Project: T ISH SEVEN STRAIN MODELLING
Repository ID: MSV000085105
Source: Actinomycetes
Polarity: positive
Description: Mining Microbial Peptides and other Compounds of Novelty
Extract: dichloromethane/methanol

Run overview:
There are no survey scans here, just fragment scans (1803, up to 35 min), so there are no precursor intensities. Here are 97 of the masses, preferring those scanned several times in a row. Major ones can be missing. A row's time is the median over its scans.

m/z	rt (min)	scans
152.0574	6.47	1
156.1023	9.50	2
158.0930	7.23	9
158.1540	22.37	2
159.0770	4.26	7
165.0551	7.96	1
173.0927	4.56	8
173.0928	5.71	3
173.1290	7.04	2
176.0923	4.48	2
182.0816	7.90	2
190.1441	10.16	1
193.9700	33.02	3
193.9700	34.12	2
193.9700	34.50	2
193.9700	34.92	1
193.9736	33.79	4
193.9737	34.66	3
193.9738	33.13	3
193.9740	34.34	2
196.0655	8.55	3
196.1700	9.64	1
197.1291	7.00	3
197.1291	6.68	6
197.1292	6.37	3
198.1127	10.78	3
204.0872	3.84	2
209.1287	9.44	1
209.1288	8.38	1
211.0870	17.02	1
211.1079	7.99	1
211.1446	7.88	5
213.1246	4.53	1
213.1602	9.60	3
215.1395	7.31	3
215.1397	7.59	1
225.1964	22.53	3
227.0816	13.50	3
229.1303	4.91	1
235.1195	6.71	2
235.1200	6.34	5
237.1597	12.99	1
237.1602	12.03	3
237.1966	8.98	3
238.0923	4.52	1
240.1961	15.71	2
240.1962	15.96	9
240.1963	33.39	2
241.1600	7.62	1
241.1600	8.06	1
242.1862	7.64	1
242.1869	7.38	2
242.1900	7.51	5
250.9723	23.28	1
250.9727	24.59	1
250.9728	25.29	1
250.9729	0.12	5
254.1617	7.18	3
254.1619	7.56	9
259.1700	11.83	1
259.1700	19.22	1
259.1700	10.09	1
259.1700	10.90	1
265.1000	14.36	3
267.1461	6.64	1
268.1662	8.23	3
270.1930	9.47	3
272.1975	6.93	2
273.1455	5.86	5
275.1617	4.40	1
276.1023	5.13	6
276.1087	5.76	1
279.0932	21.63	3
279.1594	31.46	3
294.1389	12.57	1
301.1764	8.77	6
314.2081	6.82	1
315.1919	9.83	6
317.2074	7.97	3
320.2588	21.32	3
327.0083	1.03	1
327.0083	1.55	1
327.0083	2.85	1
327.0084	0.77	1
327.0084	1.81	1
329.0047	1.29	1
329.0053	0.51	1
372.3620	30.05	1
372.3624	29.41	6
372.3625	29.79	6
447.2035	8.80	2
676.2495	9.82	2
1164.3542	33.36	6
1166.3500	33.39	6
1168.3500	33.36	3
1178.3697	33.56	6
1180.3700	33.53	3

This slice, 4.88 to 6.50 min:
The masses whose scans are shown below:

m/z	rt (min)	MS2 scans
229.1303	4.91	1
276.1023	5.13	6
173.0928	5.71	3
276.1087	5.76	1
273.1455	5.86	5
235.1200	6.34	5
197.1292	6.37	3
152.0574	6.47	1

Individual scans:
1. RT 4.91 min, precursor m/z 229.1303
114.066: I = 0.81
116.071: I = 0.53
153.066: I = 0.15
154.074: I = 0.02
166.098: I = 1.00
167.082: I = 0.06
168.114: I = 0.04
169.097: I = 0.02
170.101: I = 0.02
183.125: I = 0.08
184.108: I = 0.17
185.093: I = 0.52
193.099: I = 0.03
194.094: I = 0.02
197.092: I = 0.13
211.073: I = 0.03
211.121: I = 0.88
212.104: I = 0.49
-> C9H17N4O3+; most likely C9H16N4O3 as [M+H]+. No structure assigned. Likely class: Carboxylic acids and derivatives.
Peaks:
- 114.066 C4H8N3O+
- 116.071 C5H10NO2+
- 153.066 C7H9N2O2+
- 166.098 C8H12N3O+
- 167.082 C8H11N2O2+
- 183.125 C8H15N4O+
- 184.108 C8H14N3O2+
- 185.093 C8H13N2O3+
- 212.104 C9H14N3O3+

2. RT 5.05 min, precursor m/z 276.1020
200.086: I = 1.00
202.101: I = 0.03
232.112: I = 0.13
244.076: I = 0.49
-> C15H15FNO3+; most likely C15H14FNO3 as [M+H]+. No structure assigned.
Peaks:
- 200.086 C13H11FN+
- 232.112 C14H15FNO+
- 244.076 C14H11FNO2+
Structure candidates for C15H14FNO3 [M+H]+, most likely first:
- COC1CCc2nc3ccc(F)cc3c(C(=O)O)c2C1 8%
- COC(=O)c1cnc(C)cc1-c1cc(CO)ccc1F 5%
- COC1CCc2nc3c(F)cccc3c(C(=O)O)c2C1 4%
- COC1CCc2nc3cc(F)ccc3c(C(=O)O)c2C1 4%
- none of these 79%

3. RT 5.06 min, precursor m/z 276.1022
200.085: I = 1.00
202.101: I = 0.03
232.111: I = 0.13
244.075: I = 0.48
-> C15H15FNO3+; most likely C15H14FNO3 as [M+H]+. No structure assigned.
Peaks:
- 200.085 C13H11FN+
- 232.111 C14H15FNO+
- 244.075 C14H11FNO2+
Structure candidates for C15H14FNO3 [M+H]+, most likely first:
- COC1CCc2nc3ccc(F)cc3c(C(=O)O)c2C1 8%
- COC(=O)c1cnc(C)cc1-c1cc(CO)ccc1F 4%
- COC1CCc2nc3c(F)cccc3c(C(=O)O)c2C1 4%
- COC1CCc2nc3cc(F)ccc3c(C(=O)O)c2C1 4%
- none of these 80%

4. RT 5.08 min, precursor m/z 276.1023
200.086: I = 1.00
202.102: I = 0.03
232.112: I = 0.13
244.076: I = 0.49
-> C15H15FNO3+; most likely C15H14FNO3 as [M+H]+. No structure assigned.
Peaks:
- 200.086 C13H11FN+
- 232.112 C14H15FNO+
- 244.076 C14H11FNO2+
Structure candidates for C15H14FNO3 [M+H]+, most likely first:
- COC1CCc2nc3ccc(F)cc3c(C(=O)O)c2C1 8%
- COC(=O)c1cnc(C)cc1-c1cc(CO)ccc1F 5%
- COC1CCc2nc3c(F)cccc3c(C(=O)O)c2C1 4%
- COC1CCc2nc3cc(F)ccc3c(C(=O)O)c2C1 4%
- none of these 79%

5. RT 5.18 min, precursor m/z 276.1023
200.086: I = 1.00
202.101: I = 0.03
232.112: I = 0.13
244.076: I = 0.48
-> C15H15FNO3+; most likely C15H14FNO3 as [M+H]+. No structure assigned. A better scan would help confirm this.
Peaks:
- 200.086 C13H11FN+
- 232.112 C14H15FNO+
- 244.076 C14H11FNO2+
Structure candidates for C15H14FNO3 [M+H]+, most likely first:
- COC1CCc2nc3ccc(F)cc3c(C(=O)O)c2C1 8%
- COC(=O)c1cnc(C)cc1-c1cc(CO)ccc1F 4%
- COC1CCc2nc3cc(F)ccc3c(C(=O)O)c2C1 3%
- COC1CCc2nc3c(F)cccc3c(C(=O)O)c2C1 3%
- none of these 82%

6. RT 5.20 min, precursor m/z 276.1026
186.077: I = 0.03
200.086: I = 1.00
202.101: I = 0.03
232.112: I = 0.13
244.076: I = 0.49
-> C15H15FNO3+; most likely C15H14FNO3 as [M+H]+. No structure assigned. A better scan would help confirm this.
Peaks:
- 200.086 C13H11FN+
- 232.112 C14H15FNO+
- 244.076 C14H11FNO2+
Structure candidates for C15H14FNO3 [M+H]+, most likely first:
- COC1CCc2nc3ccc(F)cc3c(C(=O)O)c2C1 8%
- COC(=O)c1cnc(C)cc1-c1cc(CO)ccc1F 4%
- COC1CCc2nc3cc(F)ccc3c(C(=O)O)c2C1 3%
- COC1CCc2nc3c(F)cccc3c(C(=O)O)c2C1 3%
- none of these 82%

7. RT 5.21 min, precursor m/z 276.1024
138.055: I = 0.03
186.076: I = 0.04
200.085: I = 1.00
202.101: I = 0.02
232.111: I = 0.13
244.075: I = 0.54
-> C15H15FNO3+; most likely C15H14FNO3 as [M+H]+. No structure assigned. A better scan would help confirm this.
Peaks:
- 200.085 C13H11FN+
- 232.111 C14H15FNO+
- 244.075 C14H11FNO2+
Structure candidates for C15H14FNO3 [M+H]+, most likely first:
- COC1CCc2nc3ccc(F)cc3c(C(=O)O)c2C1 8%
- COC(=O)c1cnc(C)cc1-c1cc(CO)ccc1F 4%
- COC1CCc2nc3cc(F)ccc3c(C(=O)O)c2C1 3%
- COC1CCc2nc3c(F)cccc3c(C(=O)O)c2C1 3%
- none of these 82%

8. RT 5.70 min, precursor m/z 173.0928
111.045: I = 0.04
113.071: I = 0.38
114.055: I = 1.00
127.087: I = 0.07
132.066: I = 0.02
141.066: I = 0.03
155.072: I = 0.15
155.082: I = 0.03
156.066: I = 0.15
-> C7H13N2O3+; most likely C7H12N2O3 as [M+H]+. No structure assigned. Likely class: Carboxylic acids and derivatives.
Peaks:
- 113.071 C5H9N2O+
- 114.055 C5H8NO2+
- 127.087 C6H11N2O+
- 156.066 C7H10NO3+

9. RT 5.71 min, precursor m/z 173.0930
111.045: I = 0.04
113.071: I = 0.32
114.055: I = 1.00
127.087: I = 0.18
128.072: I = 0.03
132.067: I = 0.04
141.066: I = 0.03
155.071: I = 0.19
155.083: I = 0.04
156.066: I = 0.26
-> C7H13N2O3+; most likely C7H12N2O3 as [M+H]+. No structure assigned.
Peaks:
- 113.071 C5H9N2O+
- 114.055 C5H8NO2+
- 127.087 C6H11N2O+
- 156.066 C7H10NO3+

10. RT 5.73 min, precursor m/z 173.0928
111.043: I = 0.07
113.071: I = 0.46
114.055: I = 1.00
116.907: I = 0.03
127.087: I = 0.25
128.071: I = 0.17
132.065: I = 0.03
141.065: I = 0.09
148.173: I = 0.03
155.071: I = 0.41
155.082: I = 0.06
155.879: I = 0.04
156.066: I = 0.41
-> C7H13N2O3+; most likely C7H12N2O3 as [M+H]+. No structure assigned. Likely class: Carboxylic acids and derivatives.
Peaks:
- 111.043 C6H7O2+
- 113.071 C5H9N2O+
- 114.055 C5H8NO2+
- 127.087 C6H11N2O+
- 128.071 C6H10NO2+
- 141.065 C6H9N2O2+
- 155.082 C7H11N2O2+
- 156.066 C7H10NO3+

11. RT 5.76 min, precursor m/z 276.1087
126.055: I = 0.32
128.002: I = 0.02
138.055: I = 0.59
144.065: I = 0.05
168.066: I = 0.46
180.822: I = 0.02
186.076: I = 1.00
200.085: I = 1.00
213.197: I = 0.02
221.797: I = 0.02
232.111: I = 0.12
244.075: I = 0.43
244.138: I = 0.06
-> [M+H-H2O]+ of C11H19NO8; best candidate, uncertain: N-Acetylmuramic Acid, CC(=O)NC1C(O)OC(CO)C(O)C1OC(C)C(=O)O. Likely class: Organooxygen compounds.
Peaks:
- 126.055 C6H8NO2+
- 138.055 C7H8NO2+
- 144.065 C6H10NO3+
- 168.066 C8H10NO3+
- 186.076 C8H12NO4+
Structure candidates, most likely first:
- N-Acetylmuramic Acid, CC(=O)NC1C(O)OC(CO)C(O)C1OC(C)C(=O)O as [M+H-H2O]+ 64%
- CC(O)=NC1C2OCC(O2)C(O)C1OC(C)C(=O)O as [M+H]+ 15%
- C=CC(=O)N(C(C)=O)C1C(O)OC(CO)C(O)C1O as [M+H]+ 5%
- none of these 16%

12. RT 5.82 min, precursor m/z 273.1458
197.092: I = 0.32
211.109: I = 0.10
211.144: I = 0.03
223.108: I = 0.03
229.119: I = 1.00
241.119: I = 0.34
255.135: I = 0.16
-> Best ion formula, uncertain: C12H21N2O5+.
Peaks:
- 197.092 C9H13N2O3+
- 211.109 C10H15N2O3+
- 229.119 C10H17N2O4+
- 241.119 C11H17N2O4+
- 255.135 C12H19N2O4+

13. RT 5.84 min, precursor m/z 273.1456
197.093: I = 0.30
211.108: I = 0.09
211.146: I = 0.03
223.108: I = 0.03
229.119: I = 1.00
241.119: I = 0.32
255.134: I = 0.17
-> Best ion formula, uncertain: C12H21N2O5+.
Peaks:
- 197.093 C9H13N2O3+
- 211.108 C10H15N2O3+
- 229.119 C10H17N2O4+
- 241.119 C11H17N2O4+
- 255.134 C12H19N2O4+

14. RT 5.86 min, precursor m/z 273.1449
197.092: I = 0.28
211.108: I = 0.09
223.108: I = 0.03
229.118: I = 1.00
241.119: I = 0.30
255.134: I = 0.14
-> Best ion formula, uncertain: C12H21N2O5+.
Peaks:
- 197.092 C9H13N2O3+
- 211.108 C10H15N2O3+
- 229.118 C10H17N2O4+
- 241.119 C11H17N2O4+
- 255.134 C12H19N2O4+

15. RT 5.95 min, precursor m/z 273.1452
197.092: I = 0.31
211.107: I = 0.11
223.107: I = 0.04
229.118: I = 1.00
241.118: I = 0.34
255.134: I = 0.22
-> Best ion formula, uncertain: C12H21N2O5+.
Peaks:
- 197.092 C9H13N2O3+
- 211.107 C10H15N2O3+
- 229.118 C10H17N2O4+
- 241.118 C11H17N2O4+
- 255.134 C12H19N2O4+

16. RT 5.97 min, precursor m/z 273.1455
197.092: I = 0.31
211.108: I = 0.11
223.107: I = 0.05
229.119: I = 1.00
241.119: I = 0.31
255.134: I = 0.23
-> Best ion formula, uncertain: C12H21N2O5+.
Peaks:
- 197.092 C9H13N2O3+
- 211.108 C10H15N2O3+
- 223.107 C11H15N2O3+
- 229.119 C10H17N2O4+
- 241.119 C11H17N2O4+
- 255.134 C12H19N2O4+

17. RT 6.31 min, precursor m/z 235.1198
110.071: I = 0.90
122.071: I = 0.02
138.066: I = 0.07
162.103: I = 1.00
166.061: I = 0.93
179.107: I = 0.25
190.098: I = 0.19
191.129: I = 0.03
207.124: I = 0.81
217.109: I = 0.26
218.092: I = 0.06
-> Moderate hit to Cyclo(his-pro), N12CCCC1C(=O)NC(Cc1cnc[nH]1)C2=O; C11H14N4O2 as [M+H]+. The formula is firmer than the structure.
Peaks:
- 110.071 C5H8N3+
- 138.066 C6H8N3O+
- 162.103 C9H12N3+
- 166.061 C7H8N3O2+
- 190.098 C10H12N3O+
- 207.124 C10H15N4O+
- 217.109 C11H13N4O+

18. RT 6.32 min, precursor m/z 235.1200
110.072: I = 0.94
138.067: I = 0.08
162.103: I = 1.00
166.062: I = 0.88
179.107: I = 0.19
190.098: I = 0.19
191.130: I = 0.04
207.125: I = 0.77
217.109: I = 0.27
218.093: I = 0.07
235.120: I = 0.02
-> Tentative: Cyclo(his-pro) (C11H14N4O2, [M+H]+), O=C1NC(Cc2cnc[nH]2)C(=O)N2CCCC12, or a close isomer.
Peaks:
- 110.072 C5H8N3+
- 138.067 C6H8N3O+
- 166.062 C7H8N3O2+
- 190.098 C10H12N3O+
- 207.125 C10H15N4O+
- 217.109 C11H13N4O+
- 235.120 precursor

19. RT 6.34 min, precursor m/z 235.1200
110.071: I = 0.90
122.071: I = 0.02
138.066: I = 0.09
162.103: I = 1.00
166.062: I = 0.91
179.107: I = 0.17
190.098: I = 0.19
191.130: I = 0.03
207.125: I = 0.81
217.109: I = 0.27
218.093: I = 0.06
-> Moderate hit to Cyclo(his-pro), O=C1NC(Cc2cnc[nH]2)C(=O)N2CCCC12; C11H14N4O2 as [M+H]+. The formula is firmer than the structure. Compound class: Organic acids and derivatives > Carboxylic acids and derivatives.
Peaks:
- 110.071 C5H8N3+
- 138.066 C6H8N3O+
- 162.103 C9H12N3+
- 166.062 C7H8N3O2+
- 190.098 C10H12N3O+
- 207.125 C10H15N4O+
- 217.109 C11H13N4O+

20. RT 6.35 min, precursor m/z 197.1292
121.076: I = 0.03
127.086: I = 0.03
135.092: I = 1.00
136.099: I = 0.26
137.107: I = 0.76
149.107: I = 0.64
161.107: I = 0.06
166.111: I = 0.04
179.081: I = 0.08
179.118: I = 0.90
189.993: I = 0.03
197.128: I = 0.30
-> Composition C10H17N2O2+; not identified further.
Peaks:
- 135.092 C8H11N2+
- 137.107 C8H13N2+
- 149.107 C9H13N2+
- 161.107 C10H13N2+
- 179.118 C10H15N2O+
- 197.128 precursor

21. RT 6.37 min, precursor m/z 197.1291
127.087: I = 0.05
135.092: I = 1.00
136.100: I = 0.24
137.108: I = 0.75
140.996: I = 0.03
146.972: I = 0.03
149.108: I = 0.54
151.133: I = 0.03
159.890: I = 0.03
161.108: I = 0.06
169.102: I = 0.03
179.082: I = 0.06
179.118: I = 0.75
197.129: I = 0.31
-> Composition C10H17N2O2+; not identified further.
Peaks:
- 127.087 C6H11N2O+
- 135.092 C8H11N2+
- 137.108 C8H13N2+
- 149.108 C9H13N2+
- 161.108 C10H13N2+
- 179.118 C10H15N2O+
- 197.129 precursor

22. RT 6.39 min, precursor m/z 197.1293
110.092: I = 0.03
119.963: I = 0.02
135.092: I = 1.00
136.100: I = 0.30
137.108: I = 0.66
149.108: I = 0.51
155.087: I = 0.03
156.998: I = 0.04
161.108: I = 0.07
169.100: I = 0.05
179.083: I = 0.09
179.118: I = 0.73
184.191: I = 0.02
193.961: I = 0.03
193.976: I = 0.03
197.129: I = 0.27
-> Composition C10H17N2O2+; not identified further.
Peaks:
- 135.092 C8H11N2+
- 137.108 C8H13N2+
- 149.108 C9H13N2+
- 161.108 C10H13N2+
- 179.118 C10H15N2O+
- 197.129 precursor

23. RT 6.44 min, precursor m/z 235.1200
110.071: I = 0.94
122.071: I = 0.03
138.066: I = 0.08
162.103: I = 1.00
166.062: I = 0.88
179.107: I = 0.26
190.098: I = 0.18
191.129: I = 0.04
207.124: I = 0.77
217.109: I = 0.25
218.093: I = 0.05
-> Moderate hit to Cyclo(his-pro), O=C1NC(Cc2cnc[nH]2)C(=O)N2CCCC12; C11H14N4O2 as [M+H]+. The formula is firmer than the structure. Belongs to Organic acids and derivatives > Carboxylic acids and derivatives.
Peaks:
- 110.071 C5H8N3+
- 138.066 C6H8N3O+
- 162.103 C9H12N3+
- 166.062 C7H8N3O2+
- 190.098 C10H12N3O+
- 207.124 C10H15N4O+
- 217.109 C11H13N4O+

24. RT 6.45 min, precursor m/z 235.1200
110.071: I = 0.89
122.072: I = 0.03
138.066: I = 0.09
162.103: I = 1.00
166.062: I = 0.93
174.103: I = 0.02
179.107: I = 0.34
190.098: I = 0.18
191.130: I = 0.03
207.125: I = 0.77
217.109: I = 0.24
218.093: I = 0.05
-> [M+H]+ of C11H14N4O2. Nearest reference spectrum Cyclo(his-pro), O=C1NC(Cc2cnc[nH]2)C(=O)N2CCCC12; the fit is partial, so an isomer is as likely.
Peaks:
- 110.071 C5H8N3+
- 138.066 C6H8N3O+
- 162.103 C9H12N3+
- 166.062 C7H8N3O2+
- 190.098 C10H12N3O+
- 207.125 C10H15N4O+
- 217.109 C11H13N4O+

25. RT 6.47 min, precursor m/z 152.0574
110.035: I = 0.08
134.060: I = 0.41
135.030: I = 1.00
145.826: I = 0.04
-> Composition C5H6N5O+; not identified further.
Peaks:
- 110.035 C4H4N3O+
- 135.030 C5H3N4O+

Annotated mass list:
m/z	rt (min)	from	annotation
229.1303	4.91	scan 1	probably C9H16N4O3 [M+H]+
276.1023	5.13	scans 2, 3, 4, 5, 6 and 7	probably C15H14FNO3 [M+H]+
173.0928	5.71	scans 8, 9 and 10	probably C7H12N2O3 [M+H]+
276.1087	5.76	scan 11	tentatively N-Acetylmuramic Acid, C11H19NO8 [M+H-H2O]+
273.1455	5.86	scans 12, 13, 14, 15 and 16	tentatively C12H21N2O5+
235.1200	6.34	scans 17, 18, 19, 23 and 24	tentatively Cyclo(his-pro) or an isomer, C11H14N4O2 [M+H]+
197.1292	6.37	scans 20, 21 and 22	C10H17N2O2+
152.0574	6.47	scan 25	C5H6N5O+